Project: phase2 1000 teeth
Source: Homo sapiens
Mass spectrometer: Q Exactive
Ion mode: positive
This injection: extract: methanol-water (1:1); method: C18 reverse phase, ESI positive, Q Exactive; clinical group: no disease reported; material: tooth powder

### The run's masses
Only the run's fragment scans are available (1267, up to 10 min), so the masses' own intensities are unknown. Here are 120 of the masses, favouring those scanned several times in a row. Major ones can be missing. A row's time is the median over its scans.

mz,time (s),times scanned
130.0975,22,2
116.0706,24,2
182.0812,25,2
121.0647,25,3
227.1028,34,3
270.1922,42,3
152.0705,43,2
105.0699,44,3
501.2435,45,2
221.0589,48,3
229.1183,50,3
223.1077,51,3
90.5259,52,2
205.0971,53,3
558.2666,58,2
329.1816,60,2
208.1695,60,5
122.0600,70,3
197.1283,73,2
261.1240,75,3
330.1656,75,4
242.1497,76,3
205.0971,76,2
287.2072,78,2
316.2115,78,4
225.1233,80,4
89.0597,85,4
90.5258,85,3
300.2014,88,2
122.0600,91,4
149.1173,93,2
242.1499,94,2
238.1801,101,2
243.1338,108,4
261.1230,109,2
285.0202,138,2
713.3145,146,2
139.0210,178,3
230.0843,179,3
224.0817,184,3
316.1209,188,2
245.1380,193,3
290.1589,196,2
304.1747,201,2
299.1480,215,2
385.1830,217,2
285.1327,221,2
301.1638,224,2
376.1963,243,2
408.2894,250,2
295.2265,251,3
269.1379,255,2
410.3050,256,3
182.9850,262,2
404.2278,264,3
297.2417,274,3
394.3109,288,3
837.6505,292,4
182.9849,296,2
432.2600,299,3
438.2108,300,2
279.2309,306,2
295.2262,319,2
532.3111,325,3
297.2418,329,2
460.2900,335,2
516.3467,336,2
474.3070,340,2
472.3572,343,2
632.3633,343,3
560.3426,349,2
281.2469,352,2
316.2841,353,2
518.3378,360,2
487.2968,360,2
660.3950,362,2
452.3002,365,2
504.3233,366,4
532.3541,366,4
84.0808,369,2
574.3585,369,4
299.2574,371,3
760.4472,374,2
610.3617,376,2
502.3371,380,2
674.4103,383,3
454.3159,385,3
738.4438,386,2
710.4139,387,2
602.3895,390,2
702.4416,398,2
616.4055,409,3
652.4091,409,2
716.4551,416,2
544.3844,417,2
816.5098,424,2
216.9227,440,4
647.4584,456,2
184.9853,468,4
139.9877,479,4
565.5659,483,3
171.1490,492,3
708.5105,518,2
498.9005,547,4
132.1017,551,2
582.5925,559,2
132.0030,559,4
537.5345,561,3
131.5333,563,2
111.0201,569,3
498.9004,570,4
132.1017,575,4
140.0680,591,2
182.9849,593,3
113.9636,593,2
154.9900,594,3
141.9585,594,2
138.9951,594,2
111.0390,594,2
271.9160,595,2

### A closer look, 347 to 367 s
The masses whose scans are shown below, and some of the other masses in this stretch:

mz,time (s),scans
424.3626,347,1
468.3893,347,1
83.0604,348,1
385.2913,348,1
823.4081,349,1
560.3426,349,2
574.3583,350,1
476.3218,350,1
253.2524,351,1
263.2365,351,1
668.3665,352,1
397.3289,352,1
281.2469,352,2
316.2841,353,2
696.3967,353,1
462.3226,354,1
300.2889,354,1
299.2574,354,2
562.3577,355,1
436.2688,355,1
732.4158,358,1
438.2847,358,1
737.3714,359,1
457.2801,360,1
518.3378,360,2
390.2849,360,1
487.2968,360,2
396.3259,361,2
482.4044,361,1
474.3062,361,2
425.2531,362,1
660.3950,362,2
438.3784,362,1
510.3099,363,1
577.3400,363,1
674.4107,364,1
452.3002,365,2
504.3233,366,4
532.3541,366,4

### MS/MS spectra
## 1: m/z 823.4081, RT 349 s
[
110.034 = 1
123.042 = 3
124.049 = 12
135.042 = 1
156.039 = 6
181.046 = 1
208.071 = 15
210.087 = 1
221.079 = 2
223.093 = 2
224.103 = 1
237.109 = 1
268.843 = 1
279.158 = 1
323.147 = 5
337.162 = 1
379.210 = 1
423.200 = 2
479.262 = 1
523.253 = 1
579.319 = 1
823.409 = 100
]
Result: Best ion formula, uncertain: C40H64NaO16+.

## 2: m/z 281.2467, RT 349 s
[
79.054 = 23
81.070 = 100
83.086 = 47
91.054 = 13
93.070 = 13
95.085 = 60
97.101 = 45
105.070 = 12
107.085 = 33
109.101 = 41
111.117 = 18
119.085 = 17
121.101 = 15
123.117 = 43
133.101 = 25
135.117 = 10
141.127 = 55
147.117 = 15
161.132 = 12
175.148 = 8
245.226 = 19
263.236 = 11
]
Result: Assigned product ions: 141.127 C9H17O+, 95.085 C7H11+, 81.070 C6H9+. The ion is C18H33O2+. Class: Fatty Acyls.

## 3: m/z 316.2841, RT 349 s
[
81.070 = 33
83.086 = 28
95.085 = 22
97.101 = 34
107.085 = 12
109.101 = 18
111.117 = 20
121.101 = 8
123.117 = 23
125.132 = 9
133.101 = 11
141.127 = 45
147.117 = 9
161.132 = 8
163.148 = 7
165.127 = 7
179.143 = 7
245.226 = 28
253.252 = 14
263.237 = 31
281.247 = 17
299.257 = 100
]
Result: The ion is C18H38NO3+. Class: Fatty Acyls.

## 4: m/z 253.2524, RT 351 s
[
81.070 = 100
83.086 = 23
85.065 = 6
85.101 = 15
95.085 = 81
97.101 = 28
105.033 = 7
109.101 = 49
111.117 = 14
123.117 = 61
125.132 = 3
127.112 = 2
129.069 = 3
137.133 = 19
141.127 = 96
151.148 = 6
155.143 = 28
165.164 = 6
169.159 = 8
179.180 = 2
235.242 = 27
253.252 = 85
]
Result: The ion is C17H33O+.

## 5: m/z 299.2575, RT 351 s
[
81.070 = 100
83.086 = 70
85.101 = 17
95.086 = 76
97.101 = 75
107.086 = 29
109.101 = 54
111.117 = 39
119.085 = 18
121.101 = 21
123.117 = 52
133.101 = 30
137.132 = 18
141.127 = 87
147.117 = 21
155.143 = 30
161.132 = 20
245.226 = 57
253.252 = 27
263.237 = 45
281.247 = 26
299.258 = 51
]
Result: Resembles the [M+H]+ spectrum of FA 18:2 (m/z 281.2475); the precursor differs by +H2O. Ion formula C18H35O3+. Reads as water added: a hydrated form, or a less dehydrated ion of the same compound. The scaffold is a hypothesis.

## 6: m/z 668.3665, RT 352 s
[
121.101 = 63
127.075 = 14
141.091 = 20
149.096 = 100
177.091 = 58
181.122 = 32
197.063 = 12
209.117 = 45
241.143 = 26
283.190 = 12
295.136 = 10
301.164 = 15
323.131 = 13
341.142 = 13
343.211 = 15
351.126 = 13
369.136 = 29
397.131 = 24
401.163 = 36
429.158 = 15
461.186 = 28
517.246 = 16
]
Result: Small ions: 149.096 C10H13O+, 141.091 C8H13O2+, 127.075 C7H11O2+, 121.101 C9H13+. No formula scored well. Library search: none.

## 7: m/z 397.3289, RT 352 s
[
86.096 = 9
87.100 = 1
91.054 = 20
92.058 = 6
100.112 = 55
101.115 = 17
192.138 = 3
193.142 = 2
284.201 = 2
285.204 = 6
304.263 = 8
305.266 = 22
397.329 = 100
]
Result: Small ions: 100.112 C6H14N+, 91.054 C7H7+, 86.096 C5H12N+. Often a marker: 91.054 (benzyl or tropylium), 86.096 (leucine or isoleucine immonium); isomers are possible. No formula scored well. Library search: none.

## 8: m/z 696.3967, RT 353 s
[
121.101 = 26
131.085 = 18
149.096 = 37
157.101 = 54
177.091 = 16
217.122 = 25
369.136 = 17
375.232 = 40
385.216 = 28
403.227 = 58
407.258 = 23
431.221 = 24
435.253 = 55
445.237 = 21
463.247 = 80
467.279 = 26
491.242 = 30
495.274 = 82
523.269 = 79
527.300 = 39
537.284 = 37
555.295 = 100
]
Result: Small ions: 157.101 C12H13+, 149.096 C10H13O+, 131.085 C10H11+, 121.101 C9H13+. No formula scored well. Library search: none.

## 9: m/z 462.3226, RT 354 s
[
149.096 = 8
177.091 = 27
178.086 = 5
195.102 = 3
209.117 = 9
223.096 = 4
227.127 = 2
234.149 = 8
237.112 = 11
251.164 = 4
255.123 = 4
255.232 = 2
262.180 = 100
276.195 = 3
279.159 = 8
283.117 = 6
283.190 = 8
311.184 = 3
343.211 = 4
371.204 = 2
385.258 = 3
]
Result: Best ion formula, uncertain: C27H44NO5+. This scan alone may not settle the call.

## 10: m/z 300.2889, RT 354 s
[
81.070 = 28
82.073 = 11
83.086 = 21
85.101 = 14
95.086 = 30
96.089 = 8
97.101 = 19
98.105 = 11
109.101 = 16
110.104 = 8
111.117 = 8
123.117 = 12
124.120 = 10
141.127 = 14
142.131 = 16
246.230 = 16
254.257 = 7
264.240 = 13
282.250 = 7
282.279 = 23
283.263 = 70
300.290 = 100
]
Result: The ion is C18H38NO2+.
Structure candidates, most likely first:
Palmitoylethanolamide, CCCCCCCCCCCCCCCC(=O)NCCO as [M+H]+, p=0.07
11E-Hexadecenyl acetate, CCCCC=CCCCCCCCCCCOC(C)=O as [M+NH4]+, p=0.03
something else, p=0.90

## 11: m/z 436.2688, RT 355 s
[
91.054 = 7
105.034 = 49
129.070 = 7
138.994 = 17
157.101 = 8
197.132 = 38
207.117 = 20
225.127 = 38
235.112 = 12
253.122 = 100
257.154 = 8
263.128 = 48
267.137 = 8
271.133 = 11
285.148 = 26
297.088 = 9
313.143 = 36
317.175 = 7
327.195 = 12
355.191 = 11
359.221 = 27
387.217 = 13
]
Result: Small ions: 157.101 C12H13+, 129.070 C10H9+, 91.054 C7H7+. No formula scored well. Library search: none.

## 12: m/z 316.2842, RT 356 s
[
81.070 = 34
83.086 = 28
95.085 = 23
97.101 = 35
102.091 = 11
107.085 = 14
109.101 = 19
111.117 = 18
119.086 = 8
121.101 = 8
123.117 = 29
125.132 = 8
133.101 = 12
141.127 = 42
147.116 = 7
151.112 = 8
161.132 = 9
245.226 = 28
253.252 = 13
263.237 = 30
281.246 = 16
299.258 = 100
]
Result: The ion is C18H38NO3+. Class: Fatty Acyls.

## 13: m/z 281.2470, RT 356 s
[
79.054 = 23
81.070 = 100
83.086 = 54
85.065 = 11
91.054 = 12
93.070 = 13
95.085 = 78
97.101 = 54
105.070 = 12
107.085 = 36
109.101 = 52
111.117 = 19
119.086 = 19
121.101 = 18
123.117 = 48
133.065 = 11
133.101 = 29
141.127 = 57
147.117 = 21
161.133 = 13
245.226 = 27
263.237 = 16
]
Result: The ion is C18H33O2+.

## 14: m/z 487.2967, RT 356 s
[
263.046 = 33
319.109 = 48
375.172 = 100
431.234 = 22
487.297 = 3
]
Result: Mass differences fit C4H8 to 431.234. Peaks explained: 375.172 C21H28O4P+, 319.109 C17H20O4P+. Tentatively CC(C)(C)c1cc2c(c(C(C)(C)C)c1)OP(=O)(O)Oc1c(cc(C(C)(C)C)cc1C(C)(C)C)C2 (C29H43O4P, [M+H]+). Class: Organic phosphoric acids and derivatives.
Structure candidates for C29H43O4P [M+H]+, most likely first:
CC(C)(C)c1cc2c(c(C(C)(C)C)c1)OP(=O)(O)Oc1c(cc(C(C)(C)C)cc1C(C)(C)C)C2, p=0.54
CC(C)(C)c1ccc2c(C(C)(C)C)c1Cc1c(C(C)(C)C)ccc(c1C(C)(C)C)OP(=O)(O)O2, p=0.04
COP1(=O)Oc2c(cc(C(C)(C)C)cc2C(C)(C)C)-c2cc(C(C)(C)C)cc(C(C)(C)C)c2O1, p=0.04
CC(C)(C)c1cc2c(c(C(C)(C)C)c1)Cc1c(cc(C(C)(C)C)cc1C(C)(C)C)OP(=O)(O)O2, p=0.04
something else, p=0.34

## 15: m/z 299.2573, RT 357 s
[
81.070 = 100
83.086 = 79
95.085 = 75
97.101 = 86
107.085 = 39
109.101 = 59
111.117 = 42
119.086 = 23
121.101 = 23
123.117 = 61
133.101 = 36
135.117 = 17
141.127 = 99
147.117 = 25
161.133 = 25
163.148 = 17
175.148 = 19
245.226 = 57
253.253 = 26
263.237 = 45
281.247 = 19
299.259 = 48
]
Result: The ion is C18H35O3+.

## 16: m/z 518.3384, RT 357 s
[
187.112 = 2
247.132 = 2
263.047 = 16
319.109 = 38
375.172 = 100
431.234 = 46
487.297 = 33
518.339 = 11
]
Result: Mass differences fit CH5N to 487.297. Candidate ion formulas, none certain: C30H49NO4P+, score 0.43. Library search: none.

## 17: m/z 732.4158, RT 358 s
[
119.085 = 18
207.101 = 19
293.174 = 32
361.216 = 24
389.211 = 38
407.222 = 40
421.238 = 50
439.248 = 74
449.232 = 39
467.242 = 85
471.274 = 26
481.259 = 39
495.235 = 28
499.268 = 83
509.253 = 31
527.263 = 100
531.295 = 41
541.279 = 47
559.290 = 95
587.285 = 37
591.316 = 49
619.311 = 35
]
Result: Small ions: 119.085 C9H11+. No formula scored well. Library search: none.

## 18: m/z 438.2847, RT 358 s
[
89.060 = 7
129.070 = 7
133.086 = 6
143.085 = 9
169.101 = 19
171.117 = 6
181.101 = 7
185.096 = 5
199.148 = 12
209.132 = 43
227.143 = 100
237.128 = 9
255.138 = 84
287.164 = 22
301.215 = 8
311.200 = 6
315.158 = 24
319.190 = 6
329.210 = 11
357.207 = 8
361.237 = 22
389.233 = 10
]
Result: Best ion formula, uncertain: C24H40NO6+.
Structure candidates for C24H36O6 [M+NH4]+, most likely first:
CCC(C)(C)C(=O)OC1CC(O)C=C2C=CC(C)C(CCC3CC(O)CC(=O)O3)C21, p=0.14
CCC(CC)C(=O)OC1CC(O)C=C2C=CC(C)C(CCC3CC(O)CC(=O)O3)C21, p=0.12
CC1C=CC2=CC(O)CC(OC(=O)CC(C)(C)C)C2C1CCC1CC(O)CC(=O)O1, p=0.08
CCCCCC(=O)OC1CC(O)C=C2C=CC(C)C(CCC3CC(O)CC(=O)O3)C21, p=0.06
CCCC(C)C(=O)OC1CC(O)C=C2C=CC(C)C(CCC3CC(O)CC(=O)O3)C21, p=0.06
something else, p=0.54

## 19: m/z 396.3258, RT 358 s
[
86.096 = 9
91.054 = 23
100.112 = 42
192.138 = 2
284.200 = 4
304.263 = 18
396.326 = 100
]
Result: Likely formula C27H42NO ([M]+, ion C27H42NO+). Class: Benzene and substituted derivatives.
Structure candidates for C27H42NO [M]+, most likely first:
CC[N+](CC)(CCOc1ccc(C(C)(C)CC(C)(C)C)cc1)Cc1ccccc1, p=0.50
octafonium, CC[N+](CC)(CCOc1ccc(CC(C)(C)CC(C)C)cc1)Cc1ccccc1, p=0.23
something else, p=0.27

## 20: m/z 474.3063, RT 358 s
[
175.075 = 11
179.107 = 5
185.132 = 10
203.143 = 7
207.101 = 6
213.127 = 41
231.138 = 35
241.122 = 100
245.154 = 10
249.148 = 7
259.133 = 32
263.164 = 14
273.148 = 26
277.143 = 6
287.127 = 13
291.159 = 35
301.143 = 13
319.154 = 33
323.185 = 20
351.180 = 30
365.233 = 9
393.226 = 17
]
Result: No formula scored well. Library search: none.

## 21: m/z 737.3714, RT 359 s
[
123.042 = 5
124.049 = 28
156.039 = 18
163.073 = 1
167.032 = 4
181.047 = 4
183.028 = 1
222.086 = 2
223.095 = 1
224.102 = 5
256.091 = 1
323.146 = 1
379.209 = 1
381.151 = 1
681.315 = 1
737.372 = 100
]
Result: Candidate ion formulas, none certain: C36H58NaO14+, score 0.48. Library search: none.

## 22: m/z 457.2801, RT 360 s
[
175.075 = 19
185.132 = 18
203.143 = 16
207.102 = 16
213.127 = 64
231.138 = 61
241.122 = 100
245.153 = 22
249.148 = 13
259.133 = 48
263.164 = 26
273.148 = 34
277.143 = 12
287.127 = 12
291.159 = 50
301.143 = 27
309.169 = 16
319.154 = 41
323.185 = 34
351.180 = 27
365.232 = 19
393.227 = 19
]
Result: Candidate ion formulas, none certain: C25H37N4O4+, score 0.17. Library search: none.

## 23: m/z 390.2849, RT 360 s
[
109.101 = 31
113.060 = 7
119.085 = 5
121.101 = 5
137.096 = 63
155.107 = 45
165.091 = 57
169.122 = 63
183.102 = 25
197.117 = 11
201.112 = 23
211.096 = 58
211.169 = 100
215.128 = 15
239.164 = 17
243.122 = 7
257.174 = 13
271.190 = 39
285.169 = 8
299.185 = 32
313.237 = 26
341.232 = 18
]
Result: Fragment formulas: 211.169 C13H23O2+, 211.096 C11H15O4+, 169.122 C10H17O2+, 165.091 C10H13O2+, 155.107 C9H15O2+, 137.096 C9H13O+. Best ion formula, uncertain: C20H40NO6+.

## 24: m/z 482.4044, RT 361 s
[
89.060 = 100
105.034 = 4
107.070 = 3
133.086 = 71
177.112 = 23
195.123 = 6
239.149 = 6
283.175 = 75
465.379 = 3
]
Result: Fragment formulas: 283.175 C12H27O7+, 239.149 C10H23O6+, 195.123 C8H19O5+. Likely formula C25H52O7 ([M+NH4]+, ion C25H56NO7+). Class: Organooxygen compounds.
Structure candidates for C25H52O7 [M+NH4]+, most likely first:
CCCCCCCCCCCCCOCCOCCOCCOCCOCCOCCO, p=0.27
CCCCCCCCCCCC(C)OCCOCCOCCOCCOCCOCCO (in silico), p=0.08
something else, p=0.65

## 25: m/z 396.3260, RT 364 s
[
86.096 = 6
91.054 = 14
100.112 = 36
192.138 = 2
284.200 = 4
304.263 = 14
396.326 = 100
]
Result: Fragments: 304.263 C20H34NO+, 100.112 C6H14N+, 91.054 C7H7+. Likely formula C27H42NO ([M]+, ion C27H42NO+). Class: Benzene and substituted derivatives.
Structure candidates for C27H42NO [M]+, most likely first:
CC[N+](CC)(CCOc1ccc(C(C)(C)CC(C)(C)C)cc1)Cc1ccccc1, p=0.50
octafonium, CC[N+](CC)(CCOc1ccc(CC(C)(C)CC(C)C)cc1)Cc1ccccc1, p=0.23
something else, p=0.27

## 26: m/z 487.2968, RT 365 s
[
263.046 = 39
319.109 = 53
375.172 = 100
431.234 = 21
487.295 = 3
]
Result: Mass differences fit C4H8 to 431.234. Tentatively CC(C)(C)c1cc2c(c(C(C)(C)C)c1)OP(=O)(O)Oc1c(cc(C(C)(C)C)cc1C(C)(C)C)C2 (C29H43O4P, [M+H]+). Class: Organic phosphoric acids and derivatives.
Structure candidates for C29H43O4P [M+H]+, most likely first:
CC(C)(C)c1cc2c(c(C(C)(C)C)c1)OP(=O)(O)Oc1c(cc(C(C)(C)C)cc1C(C)(C)C)C2, p=0.54
CC(C)(C)c1ccc2c(C(C)(C)C)c1Cc1c(C(C)(C)C)ccc(c1C(C)(C)C)OP(=O)(O)O2, p=0.04
COP1(=O)Oc2c(cc(C(C)(C)C)cc2C(C)(C)C)-c2cc(C(C)(C)C)cc(C(C)(C)C)c2O1, p=0.04
CC(C)(C)c1cc2c(c(C(C)(C)C)c1)Cc1c(cc(C(C)(C)C)cc1C(C)(C)C)OP(=O)(O)O2, p=0.04
something else, p=0.34

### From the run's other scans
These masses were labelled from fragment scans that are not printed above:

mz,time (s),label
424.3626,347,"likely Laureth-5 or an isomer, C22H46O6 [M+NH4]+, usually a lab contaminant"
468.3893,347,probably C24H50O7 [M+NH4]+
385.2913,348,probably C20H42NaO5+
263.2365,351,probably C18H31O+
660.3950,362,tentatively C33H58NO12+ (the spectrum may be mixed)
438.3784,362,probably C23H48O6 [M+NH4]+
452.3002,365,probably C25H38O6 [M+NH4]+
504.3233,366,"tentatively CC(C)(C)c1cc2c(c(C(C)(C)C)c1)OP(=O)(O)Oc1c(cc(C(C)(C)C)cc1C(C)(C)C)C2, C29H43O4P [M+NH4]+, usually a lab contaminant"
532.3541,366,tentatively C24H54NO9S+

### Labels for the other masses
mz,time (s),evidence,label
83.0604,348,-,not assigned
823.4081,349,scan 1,tentatively C40H64NaO16+
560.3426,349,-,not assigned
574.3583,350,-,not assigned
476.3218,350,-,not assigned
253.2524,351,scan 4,C17H33O+
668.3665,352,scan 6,not assigned
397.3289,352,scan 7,not assigned
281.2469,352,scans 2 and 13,C18H33O2+
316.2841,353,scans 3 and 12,C18H38NO3+
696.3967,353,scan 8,not assigned
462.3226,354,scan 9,tentatively C27H44NO5+
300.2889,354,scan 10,C18H38NO2+
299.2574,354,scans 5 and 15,C18H35O3+
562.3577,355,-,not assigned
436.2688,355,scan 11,not assigned
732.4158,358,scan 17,not assigned
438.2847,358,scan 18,tentatively C24H40NO6+
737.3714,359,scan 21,not assigned
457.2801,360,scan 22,not assigned
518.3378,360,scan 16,not assigned
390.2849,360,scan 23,tentatively C20H40NO6+
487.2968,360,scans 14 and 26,"tentatively CC(C)(C)c1cc2c(c(C(C)(C)C)c1)OP(=O)(O)Oc1c(cc(C(C)(C)C)cc1C(C)(C)C)C2, C29H43O4P [M+H]+, usually a lab contaminant"
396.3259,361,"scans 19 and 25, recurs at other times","probably C27H42NO [M]+ (perhaps background, or a peak's tail)"
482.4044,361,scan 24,probably C25H52O7 [M+NH4]+
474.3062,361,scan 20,not assigned
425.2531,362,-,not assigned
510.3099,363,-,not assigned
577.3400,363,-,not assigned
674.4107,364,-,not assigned